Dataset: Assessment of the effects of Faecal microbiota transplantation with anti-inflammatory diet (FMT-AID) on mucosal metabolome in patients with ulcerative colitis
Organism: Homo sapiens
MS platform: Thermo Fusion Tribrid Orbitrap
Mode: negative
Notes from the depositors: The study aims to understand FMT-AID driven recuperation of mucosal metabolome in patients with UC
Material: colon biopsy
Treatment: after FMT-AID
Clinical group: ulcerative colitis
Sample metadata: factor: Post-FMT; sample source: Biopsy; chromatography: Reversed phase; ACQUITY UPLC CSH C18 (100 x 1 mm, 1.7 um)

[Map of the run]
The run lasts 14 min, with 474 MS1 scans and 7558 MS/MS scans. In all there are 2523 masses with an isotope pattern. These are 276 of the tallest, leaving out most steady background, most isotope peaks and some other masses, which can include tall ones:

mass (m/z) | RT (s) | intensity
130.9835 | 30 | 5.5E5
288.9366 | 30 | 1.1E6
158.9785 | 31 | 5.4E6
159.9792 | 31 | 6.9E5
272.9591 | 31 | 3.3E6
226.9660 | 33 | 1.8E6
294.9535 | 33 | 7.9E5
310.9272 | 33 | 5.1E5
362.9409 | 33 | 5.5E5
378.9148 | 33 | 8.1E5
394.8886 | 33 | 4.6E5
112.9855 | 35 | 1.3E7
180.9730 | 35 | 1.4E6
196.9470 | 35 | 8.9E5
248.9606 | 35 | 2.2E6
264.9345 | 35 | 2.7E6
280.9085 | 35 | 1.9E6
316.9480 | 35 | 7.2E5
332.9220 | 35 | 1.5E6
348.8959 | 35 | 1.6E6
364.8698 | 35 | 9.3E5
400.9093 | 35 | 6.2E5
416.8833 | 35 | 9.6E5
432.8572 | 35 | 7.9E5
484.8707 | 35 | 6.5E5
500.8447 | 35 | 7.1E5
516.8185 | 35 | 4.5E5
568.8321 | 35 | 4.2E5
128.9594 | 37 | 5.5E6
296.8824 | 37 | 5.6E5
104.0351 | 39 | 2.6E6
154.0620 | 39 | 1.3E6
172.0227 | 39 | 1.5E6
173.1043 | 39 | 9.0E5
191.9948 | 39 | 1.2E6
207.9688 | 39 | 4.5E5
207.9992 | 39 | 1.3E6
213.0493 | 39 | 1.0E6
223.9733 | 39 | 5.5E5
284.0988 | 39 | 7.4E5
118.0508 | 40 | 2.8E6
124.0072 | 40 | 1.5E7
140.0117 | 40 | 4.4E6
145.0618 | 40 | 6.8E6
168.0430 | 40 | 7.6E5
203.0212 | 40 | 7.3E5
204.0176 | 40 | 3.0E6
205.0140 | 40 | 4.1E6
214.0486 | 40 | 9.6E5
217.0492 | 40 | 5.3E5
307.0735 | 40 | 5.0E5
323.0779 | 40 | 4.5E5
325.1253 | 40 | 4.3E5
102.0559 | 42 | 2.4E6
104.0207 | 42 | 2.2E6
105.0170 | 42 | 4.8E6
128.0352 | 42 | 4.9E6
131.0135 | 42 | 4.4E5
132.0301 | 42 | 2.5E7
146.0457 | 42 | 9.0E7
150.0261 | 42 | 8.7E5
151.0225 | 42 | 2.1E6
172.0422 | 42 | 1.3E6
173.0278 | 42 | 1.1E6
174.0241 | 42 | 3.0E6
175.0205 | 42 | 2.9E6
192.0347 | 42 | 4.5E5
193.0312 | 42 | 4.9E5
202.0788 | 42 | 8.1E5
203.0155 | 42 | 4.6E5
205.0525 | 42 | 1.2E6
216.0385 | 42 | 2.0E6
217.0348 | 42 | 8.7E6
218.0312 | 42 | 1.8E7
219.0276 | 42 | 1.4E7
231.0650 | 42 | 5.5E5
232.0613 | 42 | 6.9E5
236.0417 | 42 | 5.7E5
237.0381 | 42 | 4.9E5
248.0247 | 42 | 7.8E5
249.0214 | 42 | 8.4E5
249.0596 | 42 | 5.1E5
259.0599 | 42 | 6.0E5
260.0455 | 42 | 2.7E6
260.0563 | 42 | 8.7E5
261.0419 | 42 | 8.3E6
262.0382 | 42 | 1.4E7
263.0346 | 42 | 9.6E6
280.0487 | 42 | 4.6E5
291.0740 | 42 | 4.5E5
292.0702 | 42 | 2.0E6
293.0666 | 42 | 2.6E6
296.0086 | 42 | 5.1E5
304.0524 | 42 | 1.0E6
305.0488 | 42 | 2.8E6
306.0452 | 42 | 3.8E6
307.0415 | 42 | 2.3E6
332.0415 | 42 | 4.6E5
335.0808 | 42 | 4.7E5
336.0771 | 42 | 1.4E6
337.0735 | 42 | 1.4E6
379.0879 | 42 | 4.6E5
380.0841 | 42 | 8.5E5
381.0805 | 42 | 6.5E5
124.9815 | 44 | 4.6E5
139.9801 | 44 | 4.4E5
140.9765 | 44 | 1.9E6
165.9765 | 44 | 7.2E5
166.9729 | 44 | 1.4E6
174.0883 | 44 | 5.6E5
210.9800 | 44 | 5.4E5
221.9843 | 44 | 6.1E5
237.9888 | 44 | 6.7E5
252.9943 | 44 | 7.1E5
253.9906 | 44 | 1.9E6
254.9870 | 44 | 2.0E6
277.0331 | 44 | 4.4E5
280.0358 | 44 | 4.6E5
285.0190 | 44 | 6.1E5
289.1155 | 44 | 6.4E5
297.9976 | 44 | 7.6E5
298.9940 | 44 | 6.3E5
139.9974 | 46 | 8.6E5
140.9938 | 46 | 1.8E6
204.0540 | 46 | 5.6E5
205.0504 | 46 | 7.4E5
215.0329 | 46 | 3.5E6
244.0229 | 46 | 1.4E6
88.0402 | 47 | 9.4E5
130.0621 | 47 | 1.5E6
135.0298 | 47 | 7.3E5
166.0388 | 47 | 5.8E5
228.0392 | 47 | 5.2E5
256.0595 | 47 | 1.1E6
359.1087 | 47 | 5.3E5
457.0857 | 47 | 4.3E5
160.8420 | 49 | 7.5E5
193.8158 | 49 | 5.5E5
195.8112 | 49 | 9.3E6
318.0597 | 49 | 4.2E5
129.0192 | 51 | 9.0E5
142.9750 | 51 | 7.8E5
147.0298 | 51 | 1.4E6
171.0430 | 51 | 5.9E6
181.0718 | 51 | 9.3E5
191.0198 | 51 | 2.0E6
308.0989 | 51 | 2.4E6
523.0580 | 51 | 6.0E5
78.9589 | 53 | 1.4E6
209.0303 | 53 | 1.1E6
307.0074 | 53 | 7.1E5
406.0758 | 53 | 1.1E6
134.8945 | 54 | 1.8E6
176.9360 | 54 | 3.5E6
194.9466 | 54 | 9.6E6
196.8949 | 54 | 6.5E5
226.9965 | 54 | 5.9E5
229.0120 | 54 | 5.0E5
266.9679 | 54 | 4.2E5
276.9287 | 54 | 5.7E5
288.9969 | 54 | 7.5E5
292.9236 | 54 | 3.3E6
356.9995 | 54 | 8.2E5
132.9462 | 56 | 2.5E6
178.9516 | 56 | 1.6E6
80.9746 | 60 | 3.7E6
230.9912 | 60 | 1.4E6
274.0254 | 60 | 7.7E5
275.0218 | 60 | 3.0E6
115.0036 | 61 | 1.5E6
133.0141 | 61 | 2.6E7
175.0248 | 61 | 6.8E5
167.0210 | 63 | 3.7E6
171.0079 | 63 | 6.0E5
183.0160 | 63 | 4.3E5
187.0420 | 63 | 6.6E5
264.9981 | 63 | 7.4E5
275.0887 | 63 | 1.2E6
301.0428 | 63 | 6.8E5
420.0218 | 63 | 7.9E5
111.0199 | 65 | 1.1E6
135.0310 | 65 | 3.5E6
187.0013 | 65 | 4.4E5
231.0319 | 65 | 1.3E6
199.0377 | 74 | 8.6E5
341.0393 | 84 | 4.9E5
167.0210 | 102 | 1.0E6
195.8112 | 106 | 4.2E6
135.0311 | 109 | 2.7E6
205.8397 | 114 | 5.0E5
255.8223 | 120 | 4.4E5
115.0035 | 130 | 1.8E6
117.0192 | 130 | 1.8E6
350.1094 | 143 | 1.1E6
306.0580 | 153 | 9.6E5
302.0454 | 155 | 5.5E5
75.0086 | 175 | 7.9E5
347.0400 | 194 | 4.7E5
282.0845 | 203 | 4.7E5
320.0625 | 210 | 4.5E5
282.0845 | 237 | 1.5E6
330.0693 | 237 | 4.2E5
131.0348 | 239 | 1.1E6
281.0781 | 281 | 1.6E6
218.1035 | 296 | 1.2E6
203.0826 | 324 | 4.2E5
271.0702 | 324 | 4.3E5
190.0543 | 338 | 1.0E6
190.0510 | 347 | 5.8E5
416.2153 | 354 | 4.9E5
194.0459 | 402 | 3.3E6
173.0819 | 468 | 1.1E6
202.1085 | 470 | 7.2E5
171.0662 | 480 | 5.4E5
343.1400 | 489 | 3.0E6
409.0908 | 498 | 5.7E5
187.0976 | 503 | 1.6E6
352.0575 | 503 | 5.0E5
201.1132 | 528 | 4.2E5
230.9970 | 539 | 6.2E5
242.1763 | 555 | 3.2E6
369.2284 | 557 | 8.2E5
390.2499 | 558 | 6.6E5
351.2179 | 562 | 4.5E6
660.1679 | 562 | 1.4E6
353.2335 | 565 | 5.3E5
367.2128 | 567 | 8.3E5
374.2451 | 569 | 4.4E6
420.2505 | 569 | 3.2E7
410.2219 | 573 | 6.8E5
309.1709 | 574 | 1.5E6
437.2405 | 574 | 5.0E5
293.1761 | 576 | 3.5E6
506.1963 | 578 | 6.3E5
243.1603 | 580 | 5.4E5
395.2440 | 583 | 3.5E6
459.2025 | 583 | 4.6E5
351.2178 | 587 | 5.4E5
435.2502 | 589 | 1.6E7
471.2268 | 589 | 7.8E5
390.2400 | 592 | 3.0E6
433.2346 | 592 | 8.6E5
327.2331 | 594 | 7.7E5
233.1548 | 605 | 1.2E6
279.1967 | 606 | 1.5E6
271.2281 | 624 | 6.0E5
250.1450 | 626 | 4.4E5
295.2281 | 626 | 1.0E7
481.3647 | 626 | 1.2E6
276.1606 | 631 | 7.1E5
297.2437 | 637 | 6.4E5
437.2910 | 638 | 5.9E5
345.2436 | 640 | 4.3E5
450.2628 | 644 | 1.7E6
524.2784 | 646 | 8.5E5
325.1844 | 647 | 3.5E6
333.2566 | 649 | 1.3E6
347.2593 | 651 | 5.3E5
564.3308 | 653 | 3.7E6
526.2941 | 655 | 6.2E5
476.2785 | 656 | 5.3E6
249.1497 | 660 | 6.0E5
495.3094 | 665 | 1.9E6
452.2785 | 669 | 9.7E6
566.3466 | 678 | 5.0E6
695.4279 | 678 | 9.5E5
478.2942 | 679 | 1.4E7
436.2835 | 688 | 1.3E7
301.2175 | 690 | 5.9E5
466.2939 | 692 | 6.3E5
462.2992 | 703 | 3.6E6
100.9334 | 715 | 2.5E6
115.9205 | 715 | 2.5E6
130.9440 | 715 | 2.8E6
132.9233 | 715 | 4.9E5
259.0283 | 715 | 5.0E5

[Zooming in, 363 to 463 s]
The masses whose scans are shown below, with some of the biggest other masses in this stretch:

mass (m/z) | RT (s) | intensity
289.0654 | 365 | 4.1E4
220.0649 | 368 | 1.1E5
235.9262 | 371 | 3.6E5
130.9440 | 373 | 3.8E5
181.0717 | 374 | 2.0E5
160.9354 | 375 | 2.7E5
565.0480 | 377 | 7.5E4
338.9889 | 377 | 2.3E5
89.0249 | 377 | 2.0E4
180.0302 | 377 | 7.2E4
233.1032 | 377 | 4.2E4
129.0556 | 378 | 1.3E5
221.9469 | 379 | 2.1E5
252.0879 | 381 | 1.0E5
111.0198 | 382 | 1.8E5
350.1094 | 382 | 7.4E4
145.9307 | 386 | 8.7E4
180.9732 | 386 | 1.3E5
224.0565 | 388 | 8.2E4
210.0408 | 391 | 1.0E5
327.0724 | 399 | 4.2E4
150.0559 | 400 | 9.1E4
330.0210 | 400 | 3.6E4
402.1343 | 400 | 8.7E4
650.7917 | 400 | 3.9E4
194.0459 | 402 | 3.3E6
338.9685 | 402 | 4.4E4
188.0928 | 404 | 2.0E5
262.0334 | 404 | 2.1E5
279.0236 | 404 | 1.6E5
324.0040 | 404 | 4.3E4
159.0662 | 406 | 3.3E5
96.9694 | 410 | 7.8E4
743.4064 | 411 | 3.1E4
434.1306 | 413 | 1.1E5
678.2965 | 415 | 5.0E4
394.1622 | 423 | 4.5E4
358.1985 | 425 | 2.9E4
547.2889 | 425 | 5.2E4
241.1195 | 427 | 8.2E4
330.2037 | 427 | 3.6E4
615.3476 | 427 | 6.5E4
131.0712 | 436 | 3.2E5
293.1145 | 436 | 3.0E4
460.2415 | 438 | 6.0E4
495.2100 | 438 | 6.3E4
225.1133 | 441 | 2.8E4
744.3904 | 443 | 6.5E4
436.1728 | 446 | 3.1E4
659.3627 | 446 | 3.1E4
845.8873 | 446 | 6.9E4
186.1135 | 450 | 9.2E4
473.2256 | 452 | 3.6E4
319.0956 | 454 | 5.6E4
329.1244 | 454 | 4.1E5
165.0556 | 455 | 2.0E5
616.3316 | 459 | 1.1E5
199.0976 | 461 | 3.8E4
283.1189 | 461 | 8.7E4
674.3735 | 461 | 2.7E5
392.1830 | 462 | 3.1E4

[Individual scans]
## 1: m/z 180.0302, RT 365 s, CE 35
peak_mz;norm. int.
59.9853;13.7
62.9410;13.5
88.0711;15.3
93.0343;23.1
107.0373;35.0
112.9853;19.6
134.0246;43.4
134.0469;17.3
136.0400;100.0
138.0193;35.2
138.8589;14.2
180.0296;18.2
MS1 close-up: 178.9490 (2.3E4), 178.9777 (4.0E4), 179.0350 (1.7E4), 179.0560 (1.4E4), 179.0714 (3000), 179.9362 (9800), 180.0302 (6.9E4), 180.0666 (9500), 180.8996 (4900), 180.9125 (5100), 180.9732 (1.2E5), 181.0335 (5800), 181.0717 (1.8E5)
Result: Ion formula C8H6NO4-; adduct and structure open.
Peak formulas, by exact mass:
  180.0296 = precursor
  138.0193 = C6H4NO3- loss of C2H2O
  136.0400 = C7H6NO2- loss of CO2
  134.0246 = C7H4NO2- loss of CH2O2
  107.0373 = C6H5NO-•
  93.0343 = C6H5O- loss of C2HNO3

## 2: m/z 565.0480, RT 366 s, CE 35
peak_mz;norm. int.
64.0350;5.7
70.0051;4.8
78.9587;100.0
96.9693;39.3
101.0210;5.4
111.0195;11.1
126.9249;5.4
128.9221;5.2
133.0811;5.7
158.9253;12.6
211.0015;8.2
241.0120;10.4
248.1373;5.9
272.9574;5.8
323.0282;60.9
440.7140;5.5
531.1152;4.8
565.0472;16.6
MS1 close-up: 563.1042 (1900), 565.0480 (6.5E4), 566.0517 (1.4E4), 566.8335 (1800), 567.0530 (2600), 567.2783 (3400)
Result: [M-H]- of Uridine diphosphate glucose (C15H24N2O17P2); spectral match. O(CC1OC(n2ccc(O)nc2=O)C(O)C1O)P(=O)(O)OP(=O)(O)OC1OC(CO)C(O)C(O)C1O Regioisomers cannot be ruled out by MS2.
Peak formulas, by exact mass:
  565.0472 = precursor
  323.0282 = C9H12N2O9P-
  241.0120 = C6H10O8P-
  211.0015 = C5H8O7P-
  111.0195 = C4H3N2O2-
  96.9693 = H2O4P-
  78.9587 = O3P-

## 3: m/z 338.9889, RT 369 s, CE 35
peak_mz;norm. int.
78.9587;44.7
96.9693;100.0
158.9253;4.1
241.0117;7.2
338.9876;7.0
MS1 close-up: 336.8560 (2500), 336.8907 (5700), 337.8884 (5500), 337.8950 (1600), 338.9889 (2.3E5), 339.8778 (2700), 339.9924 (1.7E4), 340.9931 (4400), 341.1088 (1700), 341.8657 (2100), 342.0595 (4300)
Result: C6H13O12P2-; most likely C6H14O12P2 as [M-H]-. No structure assigned. Class: Organooxygen compounds.
Peak formulas, by exact mass:
  338.9876 = precursor
  241.0117 = C6H10O8P- loss of H3PO4
  96.9693 = H2O4P-
  78.9587 = O3P-

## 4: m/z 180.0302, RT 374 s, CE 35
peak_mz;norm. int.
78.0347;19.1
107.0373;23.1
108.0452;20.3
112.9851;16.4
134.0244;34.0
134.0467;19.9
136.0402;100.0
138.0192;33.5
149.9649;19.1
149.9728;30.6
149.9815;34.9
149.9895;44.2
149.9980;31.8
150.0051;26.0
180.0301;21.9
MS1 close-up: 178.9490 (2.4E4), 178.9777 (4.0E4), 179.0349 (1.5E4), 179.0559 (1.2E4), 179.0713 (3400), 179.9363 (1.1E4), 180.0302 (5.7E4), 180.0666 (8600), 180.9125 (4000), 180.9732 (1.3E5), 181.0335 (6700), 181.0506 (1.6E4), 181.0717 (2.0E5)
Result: Ion formula C8H6NO4-; adduct and structure open.
Peak formulas, by exact mass:
  180.0301 = precursor
  138.0192 = C6H4NO3- loss of C2H2O
  136.0402 = C7H6NO2- loss of CO2
  134.0244 = C7H4NO2- loss of CH2O2
  108.0452 = C6H6NO- loss of C2O3
  107.0373 = C6H5NO-•
  78.0347 = C5H4N- loss of C3H2O4

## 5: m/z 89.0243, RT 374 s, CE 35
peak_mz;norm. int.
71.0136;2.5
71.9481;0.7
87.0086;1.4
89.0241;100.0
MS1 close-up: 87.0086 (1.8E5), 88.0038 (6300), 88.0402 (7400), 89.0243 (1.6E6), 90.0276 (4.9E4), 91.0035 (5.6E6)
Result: Tentative composition C3H5O3-.
Peak formulas, by exact mass:
  89.0241 = precursor
  71.0136 = C3H3O2- loss of H2O
Structure candidates for C3H6O3 [M-H]-, most likely first:
  7% 1,1-dihydroxypropan-2-one, CC(=O)C(O)O
  4% Dihydroxyacetone, O=C(CO)CO
  4% Lactic acid, CC(O)C(=O)O
  85% something else

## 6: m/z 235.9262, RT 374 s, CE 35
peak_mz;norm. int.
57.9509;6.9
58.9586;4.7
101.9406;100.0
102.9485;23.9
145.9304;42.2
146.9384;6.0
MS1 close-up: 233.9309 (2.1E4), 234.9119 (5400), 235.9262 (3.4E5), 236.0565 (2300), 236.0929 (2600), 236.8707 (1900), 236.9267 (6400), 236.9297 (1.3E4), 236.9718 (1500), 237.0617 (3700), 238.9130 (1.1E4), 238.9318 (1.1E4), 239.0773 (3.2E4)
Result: Reads as inorganic or metal-containing ion.

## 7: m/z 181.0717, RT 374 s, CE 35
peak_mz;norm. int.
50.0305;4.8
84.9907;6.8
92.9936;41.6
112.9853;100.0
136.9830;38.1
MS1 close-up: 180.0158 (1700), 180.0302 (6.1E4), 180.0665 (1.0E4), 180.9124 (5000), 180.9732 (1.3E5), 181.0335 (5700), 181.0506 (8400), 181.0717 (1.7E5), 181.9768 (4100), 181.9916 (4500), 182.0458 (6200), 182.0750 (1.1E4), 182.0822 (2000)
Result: Tentative composition C6H13O6-. Much of the strong signal is not assigned to this ion.

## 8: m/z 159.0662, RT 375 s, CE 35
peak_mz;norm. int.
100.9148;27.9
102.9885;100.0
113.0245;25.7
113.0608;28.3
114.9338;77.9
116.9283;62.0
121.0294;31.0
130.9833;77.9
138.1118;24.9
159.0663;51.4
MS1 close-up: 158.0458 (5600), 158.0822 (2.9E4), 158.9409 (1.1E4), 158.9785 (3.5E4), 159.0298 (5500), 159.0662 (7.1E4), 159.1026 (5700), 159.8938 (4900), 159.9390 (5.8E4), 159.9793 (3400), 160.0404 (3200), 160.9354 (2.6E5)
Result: Ion formula C7H11O4-; adduct and structure open. This scan alone may not settle the call. Much of the strong signal is not assigned to this ion.

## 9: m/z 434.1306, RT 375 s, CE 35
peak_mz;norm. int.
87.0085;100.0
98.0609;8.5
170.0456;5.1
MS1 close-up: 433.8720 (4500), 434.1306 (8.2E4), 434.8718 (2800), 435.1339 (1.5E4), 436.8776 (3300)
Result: Tentative composition C17H24NO12-.
Peak formulas, by exact mass:
  170.0456 = C7H8NO4-
  98.0609 = C5H8NO-
  87.0085 = C3H3O3-
Structure candidates for C17H25NO12 [M-H]-, most likely first:
  33% CC(=O)NC1C(O)CC(O)(C(=O)O)OC1C(OC(C)=O)C(COC(C)=O)OC(C)=O
  67% something else

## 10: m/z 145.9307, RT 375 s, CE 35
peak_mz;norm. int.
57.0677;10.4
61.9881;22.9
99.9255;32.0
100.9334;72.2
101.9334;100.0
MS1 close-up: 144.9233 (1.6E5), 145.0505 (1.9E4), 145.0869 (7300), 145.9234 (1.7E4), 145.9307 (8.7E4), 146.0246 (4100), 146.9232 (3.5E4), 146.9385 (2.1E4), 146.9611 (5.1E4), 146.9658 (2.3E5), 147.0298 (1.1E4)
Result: Reads as inorganic or metal-containing ion.

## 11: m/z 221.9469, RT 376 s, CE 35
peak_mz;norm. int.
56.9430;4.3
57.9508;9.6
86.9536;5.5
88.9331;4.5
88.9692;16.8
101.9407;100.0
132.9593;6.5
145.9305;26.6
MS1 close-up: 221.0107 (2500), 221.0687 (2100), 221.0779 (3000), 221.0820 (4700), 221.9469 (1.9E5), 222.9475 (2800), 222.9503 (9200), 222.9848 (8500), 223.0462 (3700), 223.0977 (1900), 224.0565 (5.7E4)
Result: Reads as inorganic or metal-containing ion.

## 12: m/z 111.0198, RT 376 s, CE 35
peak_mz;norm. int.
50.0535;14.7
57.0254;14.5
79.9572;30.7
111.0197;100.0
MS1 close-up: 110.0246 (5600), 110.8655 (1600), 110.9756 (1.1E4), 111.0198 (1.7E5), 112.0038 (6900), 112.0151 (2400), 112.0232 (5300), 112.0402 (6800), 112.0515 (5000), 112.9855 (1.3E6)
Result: Tentative composition C4H3N2O2-. This scan alone may not settle the call.

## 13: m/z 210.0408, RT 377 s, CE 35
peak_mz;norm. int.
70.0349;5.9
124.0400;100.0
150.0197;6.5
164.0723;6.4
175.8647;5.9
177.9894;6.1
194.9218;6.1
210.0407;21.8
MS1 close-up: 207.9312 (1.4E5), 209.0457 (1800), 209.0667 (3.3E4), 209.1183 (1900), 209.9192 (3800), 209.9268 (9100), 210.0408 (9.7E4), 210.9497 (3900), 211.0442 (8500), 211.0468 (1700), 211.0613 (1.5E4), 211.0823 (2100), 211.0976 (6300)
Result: C9H8NO5-; most likely C9H9NO5 as [M-H]-. No structure assigned.
Peak formulas, by exact mass:
  210.0407 = precursor
  150.0197 = C7H4NO3- loss of C2H4O2
  124.0400 = C6H6NO2- loss of C3H2O3

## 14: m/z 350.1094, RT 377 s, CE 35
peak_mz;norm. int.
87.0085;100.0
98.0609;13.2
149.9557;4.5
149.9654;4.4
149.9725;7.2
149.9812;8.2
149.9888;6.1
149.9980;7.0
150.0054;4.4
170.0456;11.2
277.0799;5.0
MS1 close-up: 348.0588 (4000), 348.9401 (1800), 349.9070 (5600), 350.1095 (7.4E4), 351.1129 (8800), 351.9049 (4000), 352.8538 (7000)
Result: C13H20NO10-; most likely C13H21NO10 as [M-H]-. No structure assigned. Class: Organooxygen compounds. This scan alone may not settle the call.
Peak formulas, by exact mass:
  170.0456 = C7H8NO4- loss of C6H12O6
  98.0609 = C5H8NO-
  87.0085 = C3H3O3-
Structure candidates for C13H21NO10 [M-H]-, most likely first:
  35% N-Acetyl-9-O-acetylneuraminic acid, CC(=O)NC1C(O)CC(O)(C(=O)O)OC1C(O)C(O)COC(C)=O
  10% 7-O-Acetyl-N-acetylneuraminic acid, CC(=O)NC1C(O)CC(O)(C(=O)O)OC1C(OC(C)=O)C(O)CO
  6% CC(=O)NC1C(OC(C)=O)CC(O)(C(=O)O)OC1C(O)C(O)CO
  49% something else

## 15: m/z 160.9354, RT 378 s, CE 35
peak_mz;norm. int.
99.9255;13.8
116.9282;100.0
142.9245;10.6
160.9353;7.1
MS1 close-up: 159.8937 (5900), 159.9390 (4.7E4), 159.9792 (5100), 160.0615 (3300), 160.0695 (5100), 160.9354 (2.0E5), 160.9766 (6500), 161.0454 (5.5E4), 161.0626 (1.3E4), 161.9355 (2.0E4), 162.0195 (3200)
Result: Reads as inorganic or metal-containing ion.

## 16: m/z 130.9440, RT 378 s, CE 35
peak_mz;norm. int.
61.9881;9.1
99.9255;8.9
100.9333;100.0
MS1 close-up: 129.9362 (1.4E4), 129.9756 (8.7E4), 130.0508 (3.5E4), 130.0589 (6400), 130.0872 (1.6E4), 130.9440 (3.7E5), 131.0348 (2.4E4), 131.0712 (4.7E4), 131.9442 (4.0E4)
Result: Reads as inorganic or metal-containing ion.

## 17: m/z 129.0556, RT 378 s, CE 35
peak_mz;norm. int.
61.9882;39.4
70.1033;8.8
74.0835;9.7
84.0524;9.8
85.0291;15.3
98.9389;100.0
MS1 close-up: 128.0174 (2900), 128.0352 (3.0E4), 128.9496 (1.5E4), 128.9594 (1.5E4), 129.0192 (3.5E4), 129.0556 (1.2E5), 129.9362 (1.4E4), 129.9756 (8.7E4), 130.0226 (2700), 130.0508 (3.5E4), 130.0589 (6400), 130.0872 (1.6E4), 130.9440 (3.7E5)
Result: Tentative composition C6H9O3-. This scan alone may not settle the call. Much of the strong signal is not assigned to this ion.

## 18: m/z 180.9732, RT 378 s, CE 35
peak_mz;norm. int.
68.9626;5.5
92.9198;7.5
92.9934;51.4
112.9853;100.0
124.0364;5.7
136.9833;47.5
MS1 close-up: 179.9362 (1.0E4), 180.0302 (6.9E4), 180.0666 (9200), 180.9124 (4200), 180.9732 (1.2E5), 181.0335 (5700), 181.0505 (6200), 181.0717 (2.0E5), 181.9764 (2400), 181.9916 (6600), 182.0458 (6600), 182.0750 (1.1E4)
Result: [M-H+HCOONa]- of C2HF3O2; best candidate, uncertain: Trifluoroacetic acid, O=C(O)C(F)(F)F. Another ion of the same compound would help confirm this. The spectrum may be mixed.
Peak formulas, by exact mass:
  136.9833 = C2HF3NaO2- loss of CO2
  112.9853 = C2F3O2- loss of CHNaO2

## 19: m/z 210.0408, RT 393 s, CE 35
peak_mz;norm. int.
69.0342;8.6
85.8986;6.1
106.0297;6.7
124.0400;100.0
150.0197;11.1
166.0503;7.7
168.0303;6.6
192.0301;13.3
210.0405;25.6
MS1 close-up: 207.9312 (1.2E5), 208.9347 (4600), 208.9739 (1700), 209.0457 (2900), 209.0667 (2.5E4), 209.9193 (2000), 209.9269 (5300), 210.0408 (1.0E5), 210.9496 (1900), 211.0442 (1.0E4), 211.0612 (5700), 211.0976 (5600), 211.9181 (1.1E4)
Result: Ion formula C9H8NO5-; adduct and structure open. Class: Benzene and substituted derivatives.
Peak formulas, by exact mass:
  210.0405 = precursor
  192.0301 = C9H6NO4- loss of H2O
  168.0303 = C7H6NO4- loss of C2H2O
  166.0503 = C8H8NO3- loss of CO2
  150.0197 = C7H4NO3- loss of C2H4O2
  124.0400 = C6H6NO2- loss of C3H2O3
  106.0297 = C6H4NO- loss of C3H4O4
  69.0342 = C4H5O- loss of C5H3NO4

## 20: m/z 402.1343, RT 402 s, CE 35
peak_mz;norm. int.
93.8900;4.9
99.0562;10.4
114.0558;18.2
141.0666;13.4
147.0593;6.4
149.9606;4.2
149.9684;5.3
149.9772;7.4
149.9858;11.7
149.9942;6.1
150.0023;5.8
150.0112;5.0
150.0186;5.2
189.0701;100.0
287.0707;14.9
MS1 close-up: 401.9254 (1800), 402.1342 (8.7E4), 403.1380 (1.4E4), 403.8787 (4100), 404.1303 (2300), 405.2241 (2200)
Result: C16H24N3O7S-; most likely C16H25N3O7S as [M-H]-. No structure assigned.
Peak formulas, by exact mass:
  287.0707 = C11H15N2O5S- loss of C5H9NO2
  150.0186 = C7H4NO3-
  150.0023 = C7H4NOS-
  149.9858 = C3H4NO4S-
  149.9684 = C2NO7-
  147.0593 = C5H11N2OS-
  141.0666 = C6H9N2O2-
  114.0558 = C5H8NO2-
  99.0562 = C4H7N2O-
Structure candidates for C16H25N3O7S [M-H]-, most likely first:
  23% CSCCC(NC(C)=O)C(=O)NC(CC(=O)O)C(=O)N1CCCC1C(=O)O (in silico)
  77% something else

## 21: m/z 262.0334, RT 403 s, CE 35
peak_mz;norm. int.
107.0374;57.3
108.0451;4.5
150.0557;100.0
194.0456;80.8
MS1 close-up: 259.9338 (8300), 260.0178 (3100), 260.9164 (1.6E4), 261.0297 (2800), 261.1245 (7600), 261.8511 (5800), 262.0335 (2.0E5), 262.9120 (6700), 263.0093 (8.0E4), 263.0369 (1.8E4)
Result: Likely N-Acetyl Mesalazine, CC(=O)Nc1ccc(O)c(C(=O)O)c1 (C9H9NO4, [M-H+HCOONa]-). Class: Benzene and substituted derivatives. Another ion of the same compound would help confirm this.
Peak formulas, by exact mass:
  194.0456 = C9H8NO4- loss of CHNaO2
  150.0557 = C8H8NO2- (*c1cc(NC(C)=O)ccc1O)
  108.0451 = C6H6NO- loss of C4H3NaO5
  107.0374 = C6H5NO-•

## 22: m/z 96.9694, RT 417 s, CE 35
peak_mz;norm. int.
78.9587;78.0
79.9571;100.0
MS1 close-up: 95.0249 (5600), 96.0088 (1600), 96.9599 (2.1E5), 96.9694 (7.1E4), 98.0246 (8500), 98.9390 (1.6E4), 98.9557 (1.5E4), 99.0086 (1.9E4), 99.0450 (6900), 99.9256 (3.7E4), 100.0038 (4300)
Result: Reads as inorganic or metal-containing ion. The spectrum may be mixed.

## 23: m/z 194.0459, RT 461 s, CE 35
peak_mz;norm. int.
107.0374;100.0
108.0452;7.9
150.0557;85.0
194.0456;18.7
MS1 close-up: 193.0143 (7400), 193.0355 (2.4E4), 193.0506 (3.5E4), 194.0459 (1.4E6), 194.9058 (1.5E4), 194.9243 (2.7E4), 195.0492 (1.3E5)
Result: This mass peaks at the same time as that of scan 21, and the two masses fit one molecule, C9H9NO4, as [M-H+HCOONa]- there and [M-H]- here. That would make the ion C9H8NO4-.
Peak formulas, by exact mass:
  194.0456 = precursor
  150.0557 = C8H8NO2- loss of CO2
  108.0452 = C6H6NO- loss of C3H2O3
  107.0374 = C6H5NO-•

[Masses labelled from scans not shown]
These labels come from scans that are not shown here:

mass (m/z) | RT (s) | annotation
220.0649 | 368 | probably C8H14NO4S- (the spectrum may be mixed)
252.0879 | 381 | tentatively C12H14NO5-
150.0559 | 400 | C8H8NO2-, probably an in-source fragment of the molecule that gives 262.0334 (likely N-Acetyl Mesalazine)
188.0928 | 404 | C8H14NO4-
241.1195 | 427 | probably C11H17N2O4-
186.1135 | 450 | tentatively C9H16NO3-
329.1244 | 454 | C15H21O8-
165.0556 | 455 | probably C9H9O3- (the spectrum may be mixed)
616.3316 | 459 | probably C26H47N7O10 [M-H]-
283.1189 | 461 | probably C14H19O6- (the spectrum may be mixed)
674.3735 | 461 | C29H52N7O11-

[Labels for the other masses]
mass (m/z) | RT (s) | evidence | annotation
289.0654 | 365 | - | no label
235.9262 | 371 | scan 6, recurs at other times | probably an inorganic or metal-containing ion (perhaps background, or a peak's tail)
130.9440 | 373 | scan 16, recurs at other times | probably an inorganic or metal-containing ion (perhaps background, or a peak's tail)
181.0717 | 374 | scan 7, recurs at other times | tentatively C6H13O6- (the spectrum may be mixed) (perhaps background, or a peak's tail)
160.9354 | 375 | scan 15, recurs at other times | probably an inorganic or metal-containing ion (perhaps background, or a peak's tail)
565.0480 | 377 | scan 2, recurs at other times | putatively Uridine diphosphate glucose or an isomer, C15H24N2O17P2 [M-H]- (perhaps background, or a peak's tail)
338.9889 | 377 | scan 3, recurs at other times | probably C6H14O12P2 [M-H]- (perhaps background, or a peak's tail)
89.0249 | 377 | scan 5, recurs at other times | tentatively C3H5O3- (perhaps background, or a peak's tail)
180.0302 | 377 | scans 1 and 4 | C8H6NO4-
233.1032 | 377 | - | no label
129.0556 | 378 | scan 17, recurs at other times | tentatively C6H9O3- (the spectrum may be mixed) (perhaps background, or a peak's tail)
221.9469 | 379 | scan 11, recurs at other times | probably an inorganic or metal-containing ion (perhaps background, or a peak's tail)
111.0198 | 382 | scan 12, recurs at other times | tentatively C4H3N2O2- (perhaps background, or a peak's tail)
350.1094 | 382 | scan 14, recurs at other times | probably C13H21NO10 [M-H]- (perhaps background, or a peak's tail)
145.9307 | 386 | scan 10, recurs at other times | probably an inorganic or metal-containing ion (perhaps background, or a peak's tail)
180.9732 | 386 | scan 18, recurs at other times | tentatively Trifluoroacetic acid, C2HF3O2 [M-H+HCOONa]- (the spectrum may be mixed), usually a lab contaminant (perhaps background, or a peak's tail)
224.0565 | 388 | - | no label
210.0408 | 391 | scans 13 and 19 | probably C9H9NO5 [M-H]-
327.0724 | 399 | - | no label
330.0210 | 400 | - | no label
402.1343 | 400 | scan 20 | probably C16H25N3O7S [M-H]-
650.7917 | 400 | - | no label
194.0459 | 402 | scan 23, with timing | probably [M-H]- of the molecule that gives 262.0334 (likely N-Acetyl Mesalazine)
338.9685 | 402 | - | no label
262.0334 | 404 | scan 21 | likely N-Acetyl Mesalazine, C9H9NO4 [M-H+HCOONa]-
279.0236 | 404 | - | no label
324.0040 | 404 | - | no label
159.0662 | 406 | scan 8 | probably C7H11O4- (the spectrum may be mixed)
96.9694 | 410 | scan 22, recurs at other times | probably an inorganic or metal-containing ion (perhaps background, or a peak's tail)
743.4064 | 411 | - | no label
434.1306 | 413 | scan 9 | tentatively C17H24NO12-
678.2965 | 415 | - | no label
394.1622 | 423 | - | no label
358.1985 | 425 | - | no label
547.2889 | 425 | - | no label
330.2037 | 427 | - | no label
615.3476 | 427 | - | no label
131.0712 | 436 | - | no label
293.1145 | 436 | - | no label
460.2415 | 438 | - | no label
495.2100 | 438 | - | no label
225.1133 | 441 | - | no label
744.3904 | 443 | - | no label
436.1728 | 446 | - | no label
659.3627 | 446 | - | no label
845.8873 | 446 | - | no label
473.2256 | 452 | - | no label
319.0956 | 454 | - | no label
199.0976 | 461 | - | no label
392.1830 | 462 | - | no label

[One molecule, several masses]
- At 404 s, 3 masses probably come from one molecule, likely N-Acetyl Mesalazine (C9H9NO4): 262.0334 [M-H+HCOONa]-, 194.0459 [M-H]- and 150.0559 fragment.